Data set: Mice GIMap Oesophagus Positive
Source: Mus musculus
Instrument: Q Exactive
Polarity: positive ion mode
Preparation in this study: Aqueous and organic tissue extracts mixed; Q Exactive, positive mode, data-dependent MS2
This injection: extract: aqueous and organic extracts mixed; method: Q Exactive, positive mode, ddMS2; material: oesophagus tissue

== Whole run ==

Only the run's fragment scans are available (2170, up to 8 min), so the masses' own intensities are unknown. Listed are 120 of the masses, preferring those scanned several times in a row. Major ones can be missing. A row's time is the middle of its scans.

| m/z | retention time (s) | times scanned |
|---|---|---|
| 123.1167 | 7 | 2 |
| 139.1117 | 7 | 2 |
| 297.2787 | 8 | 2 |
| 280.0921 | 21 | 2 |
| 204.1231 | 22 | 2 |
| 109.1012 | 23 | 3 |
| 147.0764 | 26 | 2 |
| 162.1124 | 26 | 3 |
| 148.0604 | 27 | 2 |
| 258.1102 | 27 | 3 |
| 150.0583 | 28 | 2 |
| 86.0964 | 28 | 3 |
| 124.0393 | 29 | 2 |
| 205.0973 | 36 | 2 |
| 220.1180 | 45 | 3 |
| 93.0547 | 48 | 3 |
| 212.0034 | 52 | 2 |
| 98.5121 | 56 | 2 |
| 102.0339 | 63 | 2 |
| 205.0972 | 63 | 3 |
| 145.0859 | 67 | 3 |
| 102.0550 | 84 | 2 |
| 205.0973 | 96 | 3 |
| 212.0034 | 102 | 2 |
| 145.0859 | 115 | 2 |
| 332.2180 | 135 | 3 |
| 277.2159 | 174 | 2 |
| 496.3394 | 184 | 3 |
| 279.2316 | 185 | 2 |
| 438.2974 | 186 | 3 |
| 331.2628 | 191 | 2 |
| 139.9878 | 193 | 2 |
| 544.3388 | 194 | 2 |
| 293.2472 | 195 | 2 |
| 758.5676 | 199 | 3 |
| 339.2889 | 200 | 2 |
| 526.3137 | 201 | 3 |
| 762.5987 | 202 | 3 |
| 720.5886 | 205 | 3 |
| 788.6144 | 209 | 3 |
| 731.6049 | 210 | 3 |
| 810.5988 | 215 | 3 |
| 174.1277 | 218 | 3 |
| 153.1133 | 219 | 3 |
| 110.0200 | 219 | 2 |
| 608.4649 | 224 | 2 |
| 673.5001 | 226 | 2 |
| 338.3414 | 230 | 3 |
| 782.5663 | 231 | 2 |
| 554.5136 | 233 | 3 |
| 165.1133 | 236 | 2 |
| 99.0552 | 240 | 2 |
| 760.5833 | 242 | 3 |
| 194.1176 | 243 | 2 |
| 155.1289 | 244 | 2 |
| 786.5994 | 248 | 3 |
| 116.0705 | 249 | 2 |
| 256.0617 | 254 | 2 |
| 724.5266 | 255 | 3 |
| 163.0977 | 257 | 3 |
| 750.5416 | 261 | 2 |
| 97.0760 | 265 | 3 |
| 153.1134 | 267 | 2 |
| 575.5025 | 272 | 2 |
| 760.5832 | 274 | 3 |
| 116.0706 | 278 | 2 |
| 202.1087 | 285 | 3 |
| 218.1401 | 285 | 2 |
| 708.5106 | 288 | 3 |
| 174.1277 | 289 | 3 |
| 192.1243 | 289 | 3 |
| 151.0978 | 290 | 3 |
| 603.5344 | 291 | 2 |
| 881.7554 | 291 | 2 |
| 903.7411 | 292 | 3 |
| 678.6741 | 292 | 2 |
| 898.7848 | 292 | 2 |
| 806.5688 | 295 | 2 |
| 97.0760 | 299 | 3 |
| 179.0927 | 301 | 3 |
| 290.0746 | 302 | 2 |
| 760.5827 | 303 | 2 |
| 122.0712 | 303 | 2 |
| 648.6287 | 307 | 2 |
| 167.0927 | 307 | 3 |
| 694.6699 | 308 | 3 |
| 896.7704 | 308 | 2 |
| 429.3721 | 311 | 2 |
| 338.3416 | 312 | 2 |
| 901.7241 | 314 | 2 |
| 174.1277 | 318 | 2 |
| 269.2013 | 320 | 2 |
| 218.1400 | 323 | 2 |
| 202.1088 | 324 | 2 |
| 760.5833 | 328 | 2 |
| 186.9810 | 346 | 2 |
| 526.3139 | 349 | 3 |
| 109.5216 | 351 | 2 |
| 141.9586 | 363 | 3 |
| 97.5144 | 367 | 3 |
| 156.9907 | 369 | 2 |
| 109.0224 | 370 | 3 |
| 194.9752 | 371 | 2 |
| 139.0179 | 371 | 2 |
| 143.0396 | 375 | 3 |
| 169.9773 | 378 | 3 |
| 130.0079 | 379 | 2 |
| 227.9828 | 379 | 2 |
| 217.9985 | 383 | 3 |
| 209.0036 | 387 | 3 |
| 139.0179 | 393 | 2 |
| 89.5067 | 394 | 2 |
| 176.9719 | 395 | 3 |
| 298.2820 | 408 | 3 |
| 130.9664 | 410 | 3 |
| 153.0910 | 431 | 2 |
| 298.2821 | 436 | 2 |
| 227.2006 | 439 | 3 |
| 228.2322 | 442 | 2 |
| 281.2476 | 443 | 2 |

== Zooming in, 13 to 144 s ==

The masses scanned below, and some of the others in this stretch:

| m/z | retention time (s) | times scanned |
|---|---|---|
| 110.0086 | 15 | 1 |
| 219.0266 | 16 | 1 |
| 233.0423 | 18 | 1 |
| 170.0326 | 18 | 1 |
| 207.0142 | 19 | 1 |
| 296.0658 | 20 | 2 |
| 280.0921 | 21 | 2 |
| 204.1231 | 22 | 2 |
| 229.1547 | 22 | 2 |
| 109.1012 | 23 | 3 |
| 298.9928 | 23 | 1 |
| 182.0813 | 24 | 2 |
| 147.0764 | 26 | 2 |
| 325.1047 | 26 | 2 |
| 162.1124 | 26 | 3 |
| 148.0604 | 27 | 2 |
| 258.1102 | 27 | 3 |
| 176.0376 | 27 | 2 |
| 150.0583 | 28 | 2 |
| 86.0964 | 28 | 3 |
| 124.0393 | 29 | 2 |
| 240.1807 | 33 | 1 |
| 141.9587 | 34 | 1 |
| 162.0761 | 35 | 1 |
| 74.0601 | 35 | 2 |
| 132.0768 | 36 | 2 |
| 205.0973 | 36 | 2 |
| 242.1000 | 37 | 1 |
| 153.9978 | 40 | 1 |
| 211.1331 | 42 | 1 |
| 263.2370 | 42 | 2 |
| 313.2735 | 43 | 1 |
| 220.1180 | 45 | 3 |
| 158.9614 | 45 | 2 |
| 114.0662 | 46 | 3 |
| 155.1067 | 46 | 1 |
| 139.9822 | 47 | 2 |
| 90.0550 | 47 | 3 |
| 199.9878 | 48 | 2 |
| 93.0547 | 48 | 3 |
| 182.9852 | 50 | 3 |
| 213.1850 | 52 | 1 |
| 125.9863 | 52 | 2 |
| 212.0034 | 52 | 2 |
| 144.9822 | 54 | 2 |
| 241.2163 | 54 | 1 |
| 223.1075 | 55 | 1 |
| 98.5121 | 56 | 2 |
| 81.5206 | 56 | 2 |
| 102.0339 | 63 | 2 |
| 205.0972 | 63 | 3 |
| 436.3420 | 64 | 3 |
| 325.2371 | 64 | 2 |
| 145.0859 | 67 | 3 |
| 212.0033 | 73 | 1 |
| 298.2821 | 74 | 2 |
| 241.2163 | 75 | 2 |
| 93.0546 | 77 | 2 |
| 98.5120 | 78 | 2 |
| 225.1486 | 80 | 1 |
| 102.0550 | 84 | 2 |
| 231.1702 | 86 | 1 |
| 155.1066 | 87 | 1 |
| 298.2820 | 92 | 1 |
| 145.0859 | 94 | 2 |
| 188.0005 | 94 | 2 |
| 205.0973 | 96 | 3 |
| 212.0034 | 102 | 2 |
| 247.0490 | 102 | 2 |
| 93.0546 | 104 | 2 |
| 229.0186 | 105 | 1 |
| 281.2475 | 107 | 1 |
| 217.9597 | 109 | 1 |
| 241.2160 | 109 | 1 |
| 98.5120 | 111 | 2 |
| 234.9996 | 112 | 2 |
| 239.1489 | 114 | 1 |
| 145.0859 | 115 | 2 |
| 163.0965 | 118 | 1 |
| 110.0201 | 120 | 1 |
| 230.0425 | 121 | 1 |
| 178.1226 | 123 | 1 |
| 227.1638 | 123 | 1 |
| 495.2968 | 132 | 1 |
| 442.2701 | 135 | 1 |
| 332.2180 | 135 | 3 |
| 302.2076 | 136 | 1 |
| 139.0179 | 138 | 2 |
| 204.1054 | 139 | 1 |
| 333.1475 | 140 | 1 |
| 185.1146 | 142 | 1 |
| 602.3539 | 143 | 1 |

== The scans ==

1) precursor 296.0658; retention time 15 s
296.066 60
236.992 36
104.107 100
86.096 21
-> Likely Glycero-3-phosphocholine, C[N+](C)(C)CCOP(=O)([O-])OCC(O)CO (C8H20NO6P, [M+K]+).
Candidates for C8H20NO6P [M+K]+, with the chance of each:
  Glycero-3-phosphocholine, C[N+](C)(C)CCOP(=O)([O-])OCC(O)CO 87%
  something else 13%
Assigned peaks:
  86.096 C5H12N+
  104.107 C5H14NO+ choline
  236.992 C5H11KO6P+
  296.066 precursor

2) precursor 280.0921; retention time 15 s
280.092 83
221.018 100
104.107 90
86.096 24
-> Elutes with scan 1, and the two masses fit one molecule, C8H20NO6P, as [M+K]+ there and [M+Na]+ here. Putatively Glycero-3-phosphocholine (C8H20NO6P, [M+Na]+): C[N+](C)(C)CCOP(=O)([O-])OCC(O)CO.
Assigned peaks:
  86.096 C5H12N+
  104.107 C5H14NO+ choline
  221.018 C5H11NaO6P+
  280.092 precursor

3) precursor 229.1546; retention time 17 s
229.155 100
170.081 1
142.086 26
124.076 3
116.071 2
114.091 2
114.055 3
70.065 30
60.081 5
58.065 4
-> Tentatively Tmap, CC(C(=O)N1CCCC1C(=O)[O-])[N+](C)(C)C (C11H21N2O3, [M]+). Likely class: Carboxylic acids and derivatives.
Candidates for C11H20N2O3 [M]+, with the chance of each:
  Tmap, CC(C(=O)N1CCCC1C(=O)[O-])[N+](C)(C)C 70%
  something else 30%
Assigned peaks:
  58.065 C3H8N+
  60.081 C3H10N+
  70.065 C4H8N+
  114.055 C5H8NO2+
  114.091 C6H12NO+
  116.071 C5H10NO2+
  124.076 C7H10NO+
  142.086 C7H12NO2+
  229.155 precursor

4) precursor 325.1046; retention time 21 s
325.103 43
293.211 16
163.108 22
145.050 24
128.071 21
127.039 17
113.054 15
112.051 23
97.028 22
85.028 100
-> Ion formula probably C14H17N2O7+.
Assigned peaks:
  85.028 C4H5O2+
  97.028 C5H5O2+
  127.039 C6H7O3+
  128.071 C6H10NO2+
  145.050 C6H9O4+
  325.103 precursor

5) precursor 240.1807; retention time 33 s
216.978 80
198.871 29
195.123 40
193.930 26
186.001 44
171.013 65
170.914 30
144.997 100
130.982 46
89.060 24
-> Ion formula probably C10H26NO5+. This spectrum alone may not be enough to confirm it. Much of the strong signal is not assigned to this ion.

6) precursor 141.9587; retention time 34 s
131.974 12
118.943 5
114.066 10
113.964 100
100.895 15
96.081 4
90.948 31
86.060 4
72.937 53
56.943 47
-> Reads as inorganic or metal-containing ion.

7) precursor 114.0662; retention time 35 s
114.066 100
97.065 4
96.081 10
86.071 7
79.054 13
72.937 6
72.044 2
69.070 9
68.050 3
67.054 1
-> Composition C4H8N3O+; not identified further.

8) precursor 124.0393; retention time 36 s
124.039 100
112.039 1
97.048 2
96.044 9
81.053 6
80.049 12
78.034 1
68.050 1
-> Likely nicotinic acid, O=C(O)c1cccnc1 (C6H5NO2, [M+H]+). Likely class: Pyridines and derivatives.
Candidates for C6H5NO2 [M+H]+, with the chance of each:
  nicotinic acid, O=C(O)c1cccnc1 84%
  something else 16%
Assigned peaks:
  68.050 C4H6N+
  78.034 C5H4N+
  80.049 C5H6N+
  96.044 C5H6NO+
  124.039 precursor

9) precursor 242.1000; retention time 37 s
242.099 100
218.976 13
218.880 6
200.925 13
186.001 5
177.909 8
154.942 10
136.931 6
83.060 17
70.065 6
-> Composition C9H17NNaO5+; not identified further.

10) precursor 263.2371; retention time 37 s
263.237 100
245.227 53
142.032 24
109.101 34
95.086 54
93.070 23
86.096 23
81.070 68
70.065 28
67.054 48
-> Losses from the precursor: H2O to 245.227. Low-mass fragments fit 109.101 C8H13+, 95.086 C7H11+, 93.070 C7H9+, 81.070 C6H9+, 67.054 C5H7+. No confident formula. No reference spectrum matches.

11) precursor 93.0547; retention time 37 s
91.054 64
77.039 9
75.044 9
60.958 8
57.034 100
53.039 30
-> Likely Glycerol, OCC(O)CO (C3H8O3, [M+H]+).
Candidates for C3H8O3 [M+H]+, with the chance of each:
  Glycerol, OCC(O)CO 70%
  something else 30%
Assigned peaks:
  57.034 C3H5O+
  75.044 C3H7O2+

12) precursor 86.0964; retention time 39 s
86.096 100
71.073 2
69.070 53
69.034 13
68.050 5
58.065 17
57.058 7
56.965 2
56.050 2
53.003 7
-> Ion C5H12N+, likely [M+H]+ of C5H11N; structure open.
Candidates for C5H11N [M+H]+, with the chance of each:
  pentan-2-imine, CCCC(C)=N 9%
  Piperidine, C1CCNCC1 6%
  2-methylbutan-1-imine, CCC(C)C=N 3%
  something else 82%
Assigned peaks:
  56.050 C3H6N+
  58.065 C3H8N+
  69.070 C5H9+
  86.096 precursor

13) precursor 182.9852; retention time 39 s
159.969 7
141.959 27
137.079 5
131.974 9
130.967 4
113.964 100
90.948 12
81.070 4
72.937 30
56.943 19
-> Reads as inorganic or metal-containing ion.

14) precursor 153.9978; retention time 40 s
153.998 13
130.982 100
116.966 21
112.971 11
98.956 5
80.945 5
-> Reads as inorganic or metal-containing ion.

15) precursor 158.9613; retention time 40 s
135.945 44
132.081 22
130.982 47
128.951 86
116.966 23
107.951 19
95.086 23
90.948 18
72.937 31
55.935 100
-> Reads as salt cluster ion.

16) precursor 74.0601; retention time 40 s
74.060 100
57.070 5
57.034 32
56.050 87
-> Ion C3H8NO+, likely [M+H]+ of C3H7NO; structure open.
Candidates for C3H7NO [M+H]+, with the chance of each:
  Aminoacetone, CC(=O)CN 16%
  something else 84%
Assigned peaks:
  56.050 C3H6N+
  57.034 C3H5O+
  74.060 precursor

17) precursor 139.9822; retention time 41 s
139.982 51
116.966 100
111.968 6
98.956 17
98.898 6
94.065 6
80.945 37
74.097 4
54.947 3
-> Reads as inorganic or metal-containing ion.

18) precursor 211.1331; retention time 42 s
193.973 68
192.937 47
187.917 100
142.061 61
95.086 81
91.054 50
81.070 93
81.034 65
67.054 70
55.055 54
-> Low-mass fragments fit 142.061 C5H8N3O2+, 95.086 C7H11+, 91.054 C7H7+, 81.070 C6H9+, 81.034 C5H5O+, 67.054 C5H7+, 55.055 C4H7+. No confident formula. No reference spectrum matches.

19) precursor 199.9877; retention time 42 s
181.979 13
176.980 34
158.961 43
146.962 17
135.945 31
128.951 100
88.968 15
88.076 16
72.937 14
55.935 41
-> Reads as inorganic or metal-containing ion.

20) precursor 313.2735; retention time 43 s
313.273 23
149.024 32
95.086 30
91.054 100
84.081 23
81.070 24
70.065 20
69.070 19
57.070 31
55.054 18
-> Low-mass fragments fit 95.086 C7H11+, 91.054 C7H7+, 84.081 C5H10N+, 81.070 C6H9+, 70.065 C4H8N+, 69.070 C5H9+, 57.070 C4H9+, 55.054 C4H7+. No confident formula. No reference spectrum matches.

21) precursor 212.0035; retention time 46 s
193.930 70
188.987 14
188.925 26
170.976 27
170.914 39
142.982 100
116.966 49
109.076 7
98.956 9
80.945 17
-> Reads as inorganic or metal-containing ion. A better scan would help confirm this.

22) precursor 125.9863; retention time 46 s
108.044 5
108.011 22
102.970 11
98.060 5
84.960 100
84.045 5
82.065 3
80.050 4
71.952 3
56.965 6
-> Probably not a sample metabolite as such: calcium adduct ion, CaC3H4NO2+.

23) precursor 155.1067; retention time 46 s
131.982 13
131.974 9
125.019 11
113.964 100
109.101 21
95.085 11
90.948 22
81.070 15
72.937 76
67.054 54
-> Ion C9H15O2+, likely [M+H]+ of C9H14O2; structure open. Much of the strong signal is not assigned to this ion.

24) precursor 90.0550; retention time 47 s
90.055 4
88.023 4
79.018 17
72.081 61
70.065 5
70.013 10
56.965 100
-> Composition C3H8NO2+; not identified further. Much of the strong signal is not assigned to this ion.

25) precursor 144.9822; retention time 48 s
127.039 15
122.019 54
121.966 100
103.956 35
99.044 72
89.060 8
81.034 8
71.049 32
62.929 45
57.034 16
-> Reads as inorganic or metal-containing ion. A better scan would help confirm this.

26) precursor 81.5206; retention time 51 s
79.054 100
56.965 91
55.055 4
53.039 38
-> No confident formula. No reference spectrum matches.

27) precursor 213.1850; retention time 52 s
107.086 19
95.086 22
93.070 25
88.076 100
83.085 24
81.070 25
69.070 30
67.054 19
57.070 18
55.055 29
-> Low-mass fragments fit 95.086 C7H11+, 83.085 C6H11+, 81.070 C6H9+, 69.070 C5H9+, 67.054 C5H7+, 57.070 C4H9+, 55.055 C4H7+. No confident formula. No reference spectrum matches.

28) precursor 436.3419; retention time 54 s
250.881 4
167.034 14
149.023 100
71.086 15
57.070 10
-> Ion C26H46NO4+, likely [M+NH4]+ of C26H42O4; structure open. Likely class: Benzene and substituted derivatives.
Candidates for C26H42O4 [M+NH4]+, with the chance of each:
  Dinonyl phthalate, CCCCCCCCCOC(=O)c1ccccc1C(=O)OCCCCCCCCC 11%
  Octyl decyl phthalate, CCCCCCCCCCOC(=O)c1ccccc1C(=O)OCCCCCCCC 5%
  1-O-heptyl 2-O-undecyl benzene-1,2-dicarboxylate, CCCCCCCCCCCOC(=O)c1ccccc1C(=O)OCCCCCCC 4%
  bis(2-ethylheptyl) benzene-1,2-dicarboxylate, CCCCCC(CC)COC(=O)c1ccccc1C(=O)OCC(CC)CCCCC 3%
  something else 77%
Assigned peaks:
  57.070 C4H9+
  71.086 C5H11+
  149.023 C8H5O3+
  167.034 C8H7O4+

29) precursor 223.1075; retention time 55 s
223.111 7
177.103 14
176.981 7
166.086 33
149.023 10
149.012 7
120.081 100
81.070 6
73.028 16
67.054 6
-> [M+H]+ of C11H14N2O3; probably Glycyl-phenylalanine, NCC(=O)NC(Cc1ccccc1)C(=O)O or a near isomer. Likely class: Carboxylic acids and derivatives.
Assigned peaks:
  67.054 C5H7+
  73.028 C3H5O2+
  81.070 C6H9+
  120.081 C8H10N+
  149.023 C8H5O3+
  166.086 C9H12NO2+
  177.103 C10H13N2O+

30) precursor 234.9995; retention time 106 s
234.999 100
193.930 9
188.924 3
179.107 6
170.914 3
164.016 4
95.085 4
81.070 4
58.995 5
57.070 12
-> Ion C10H7N2OS2+, likely [M+H]+ of C10H6N2OS2; structure open.

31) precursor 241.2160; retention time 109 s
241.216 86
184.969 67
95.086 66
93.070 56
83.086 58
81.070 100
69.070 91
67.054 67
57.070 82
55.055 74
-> Ion C15H29O2+, likely [M+H]+ of C15H28O2; structure open.
Assigned peaks:
  55.055 C4H7+
  57.070 C4H9+
  67.054 C5H7+
  69.070 C5H9+
  81.070 C6H9+
  83.086 C6H11+
  93.070 C7H9+
  95.086 C7H11+
  241.216 precursor

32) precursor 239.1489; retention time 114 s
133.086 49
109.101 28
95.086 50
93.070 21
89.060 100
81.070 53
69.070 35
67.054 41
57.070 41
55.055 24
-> Ion formula probably C10H23O6+.
Assigned peaks:
  55.055 C4H7+
  57.070 C4H9+
  67.054 C5H7+
  69.070 C5H9+
  81.070 C6H9+
  89.060 C4H9O2+
  93.070 C7H9+
  95.086 C7H11+
  109.101 C8H13+
  133.086 C6H13O3+

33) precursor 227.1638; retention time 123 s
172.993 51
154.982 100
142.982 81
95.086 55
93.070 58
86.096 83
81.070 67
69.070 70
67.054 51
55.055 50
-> Low-mass fragments fit 95.086 C7H11+, 93.070 C7H9+, 81.070 C6H9+, 69.070 C5H9+, 67.054 C5H7+, 55.055 C4H7+. No confident formula. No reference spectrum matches.

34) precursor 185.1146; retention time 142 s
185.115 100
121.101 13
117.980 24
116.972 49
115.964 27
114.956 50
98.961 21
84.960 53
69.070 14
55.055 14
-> Reads as inorganic or metal-containing ion. A better scan would help confirm this.

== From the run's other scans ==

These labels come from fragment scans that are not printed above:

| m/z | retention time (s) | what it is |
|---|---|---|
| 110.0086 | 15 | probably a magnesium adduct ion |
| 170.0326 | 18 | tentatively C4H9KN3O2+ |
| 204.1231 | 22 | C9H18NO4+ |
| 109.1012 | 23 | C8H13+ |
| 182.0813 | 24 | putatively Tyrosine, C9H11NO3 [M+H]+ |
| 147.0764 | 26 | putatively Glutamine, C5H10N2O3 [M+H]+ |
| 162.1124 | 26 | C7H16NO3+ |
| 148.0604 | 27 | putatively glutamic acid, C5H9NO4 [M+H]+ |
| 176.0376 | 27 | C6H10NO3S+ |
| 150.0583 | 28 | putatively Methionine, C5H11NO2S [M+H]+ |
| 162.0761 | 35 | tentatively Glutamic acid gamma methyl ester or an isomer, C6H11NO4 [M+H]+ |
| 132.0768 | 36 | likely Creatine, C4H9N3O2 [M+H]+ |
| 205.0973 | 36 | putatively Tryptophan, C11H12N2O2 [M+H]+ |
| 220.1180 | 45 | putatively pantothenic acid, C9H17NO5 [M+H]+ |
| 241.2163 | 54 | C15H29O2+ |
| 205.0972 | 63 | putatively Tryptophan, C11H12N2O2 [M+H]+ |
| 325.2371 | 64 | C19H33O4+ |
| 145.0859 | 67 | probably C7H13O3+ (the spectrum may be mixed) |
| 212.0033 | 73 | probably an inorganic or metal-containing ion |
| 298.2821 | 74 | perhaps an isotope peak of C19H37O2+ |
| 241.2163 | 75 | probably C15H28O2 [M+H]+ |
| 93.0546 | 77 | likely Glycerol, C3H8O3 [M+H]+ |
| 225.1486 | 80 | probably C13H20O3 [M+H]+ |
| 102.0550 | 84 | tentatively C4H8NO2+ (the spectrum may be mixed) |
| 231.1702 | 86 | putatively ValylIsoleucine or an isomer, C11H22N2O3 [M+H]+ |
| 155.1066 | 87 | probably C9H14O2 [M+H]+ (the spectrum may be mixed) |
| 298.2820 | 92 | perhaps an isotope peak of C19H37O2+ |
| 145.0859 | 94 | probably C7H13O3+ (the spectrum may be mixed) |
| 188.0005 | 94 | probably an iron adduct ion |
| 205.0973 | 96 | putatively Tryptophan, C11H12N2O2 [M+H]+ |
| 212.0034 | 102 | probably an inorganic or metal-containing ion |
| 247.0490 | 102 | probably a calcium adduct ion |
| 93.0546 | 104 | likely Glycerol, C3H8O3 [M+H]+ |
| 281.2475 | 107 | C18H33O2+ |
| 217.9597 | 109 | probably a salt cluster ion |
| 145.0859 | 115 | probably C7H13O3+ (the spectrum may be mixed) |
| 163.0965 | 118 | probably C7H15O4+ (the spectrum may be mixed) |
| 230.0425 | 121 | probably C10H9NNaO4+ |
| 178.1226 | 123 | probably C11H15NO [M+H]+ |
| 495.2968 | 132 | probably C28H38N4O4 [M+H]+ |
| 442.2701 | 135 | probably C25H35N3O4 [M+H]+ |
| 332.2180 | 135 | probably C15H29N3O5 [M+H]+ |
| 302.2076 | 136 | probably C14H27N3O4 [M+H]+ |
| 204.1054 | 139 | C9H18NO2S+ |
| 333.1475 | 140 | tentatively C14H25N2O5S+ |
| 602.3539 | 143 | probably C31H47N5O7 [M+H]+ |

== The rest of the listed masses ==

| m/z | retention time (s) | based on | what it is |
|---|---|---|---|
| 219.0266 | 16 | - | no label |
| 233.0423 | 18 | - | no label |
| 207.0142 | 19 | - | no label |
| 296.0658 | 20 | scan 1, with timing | probably [M+K]+ of the molecule that gives 280.0921 (putatively Glycero-3-phosphocholine) |
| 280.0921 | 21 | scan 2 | putatively Glycero-3-phosphocholine, C8H20NO6P [M+Na]+ |
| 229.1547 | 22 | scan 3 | tentatively Tmap, C11H21N2O3 [M]+ |
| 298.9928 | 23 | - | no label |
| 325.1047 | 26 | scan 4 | tentatively C14H17N2O7+ |
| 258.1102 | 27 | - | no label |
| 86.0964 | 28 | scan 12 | probably C5H11N [M+H]+ |
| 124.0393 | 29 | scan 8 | likely nicotinic acid, C6H5NO2 [M+H]+ |
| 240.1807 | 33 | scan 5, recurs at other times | tentatively C10H26NO5+ (the spectrum may be mixed) (perhaps background, or a peak's tail) |
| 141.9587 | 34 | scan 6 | probably an inorganic or metal-containing ion |
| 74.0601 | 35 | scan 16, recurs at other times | probably C3H7NO [M+H]+ (perhaps background, or a peak's tail) |
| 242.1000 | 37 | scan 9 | probably C9H17NNaO5+ |
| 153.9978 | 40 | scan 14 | probably an inorganic or metal-containing ion |
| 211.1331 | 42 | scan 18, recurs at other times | no label (perhaps background, or a peak's tail) |
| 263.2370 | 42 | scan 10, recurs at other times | no label (perhaps background, or a peak's tail) |
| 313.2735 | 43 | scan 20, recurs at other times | no label (perhaps background, or a peak's tail) |
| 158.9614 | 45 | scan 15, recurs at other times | probably a salt cluster ion (perhaps background, or a peak's tail) |
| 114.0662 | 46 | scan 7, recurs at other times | probably C4H8N3O+ (perhaps background, or a peak's tail) |
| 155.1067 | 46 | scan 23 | probably C9H14O2 [M+H]+ (the spectrum may be mixed) |
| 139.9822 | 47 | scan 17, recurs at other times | probably an inorganic or metal-containing ion (perhaps background, or a peak's tail) |
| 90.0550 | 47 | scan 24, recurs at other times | probably C3H8NO2+ (the spectrum may be mixed) (perhaps background, or a peak's tail) |
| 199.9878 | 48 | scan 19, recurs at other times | probably an inorganic or metal-containing ion (perhaps background, or a peak's tail) |
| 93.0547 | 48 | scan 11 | likely Glycerol, C3H8O3 [M+H]+ |
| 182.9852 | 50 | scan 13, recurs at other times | probably an inorganic or metal-containing ion (perhaps background, or a peak's tail) |
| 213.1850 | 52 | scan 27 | no label |
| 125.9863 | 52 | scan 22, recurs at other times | probably a calcium adduct ion (perhaps background, or a peak's tail) |
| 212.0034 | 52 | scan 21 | probably an inorganic or metal-containing ion |
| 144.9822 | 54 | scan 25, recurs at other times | probably an inorganic or metal-containing ion (perhaps background, or a peak's tail) |
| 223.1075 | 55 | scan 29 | likely Glycyl-phenylalanine or an isomer, C11H14N2O3 [M+H]+ |
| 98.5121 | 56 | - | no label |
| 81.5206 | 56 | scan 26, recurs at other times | no label (perhaps background, or a peak's tail) |
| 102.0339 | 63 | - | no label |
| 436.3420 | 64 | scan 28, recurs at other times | probably C26H42O4 [M+NH4]+ (perhaps background, or a peak's tail) |
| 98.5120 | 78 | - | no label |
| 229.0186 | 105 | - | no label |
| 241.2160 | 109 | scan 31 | probably C15H28O2 [M+H]+ |
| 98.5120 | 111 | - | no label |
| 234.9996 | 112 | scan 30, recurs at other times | probably C10H6N2OS2 [M+H]+ (perhaps background, or a peak's tail) |
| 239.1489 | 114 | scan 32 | tentatively C10H23O6+ |
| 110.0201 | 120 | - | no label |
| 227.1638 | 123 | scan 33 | no label |
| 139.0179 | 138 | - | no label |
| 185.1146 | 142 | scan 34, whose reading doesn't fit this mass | no label |

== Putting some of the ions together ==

- At 21 s, 2 masses probably come from one molecule, putatively Glycero-3-phosphocholine (C8H20NO6P): 280.0921 [M+Na]+ and 296.0658 [M+K]+.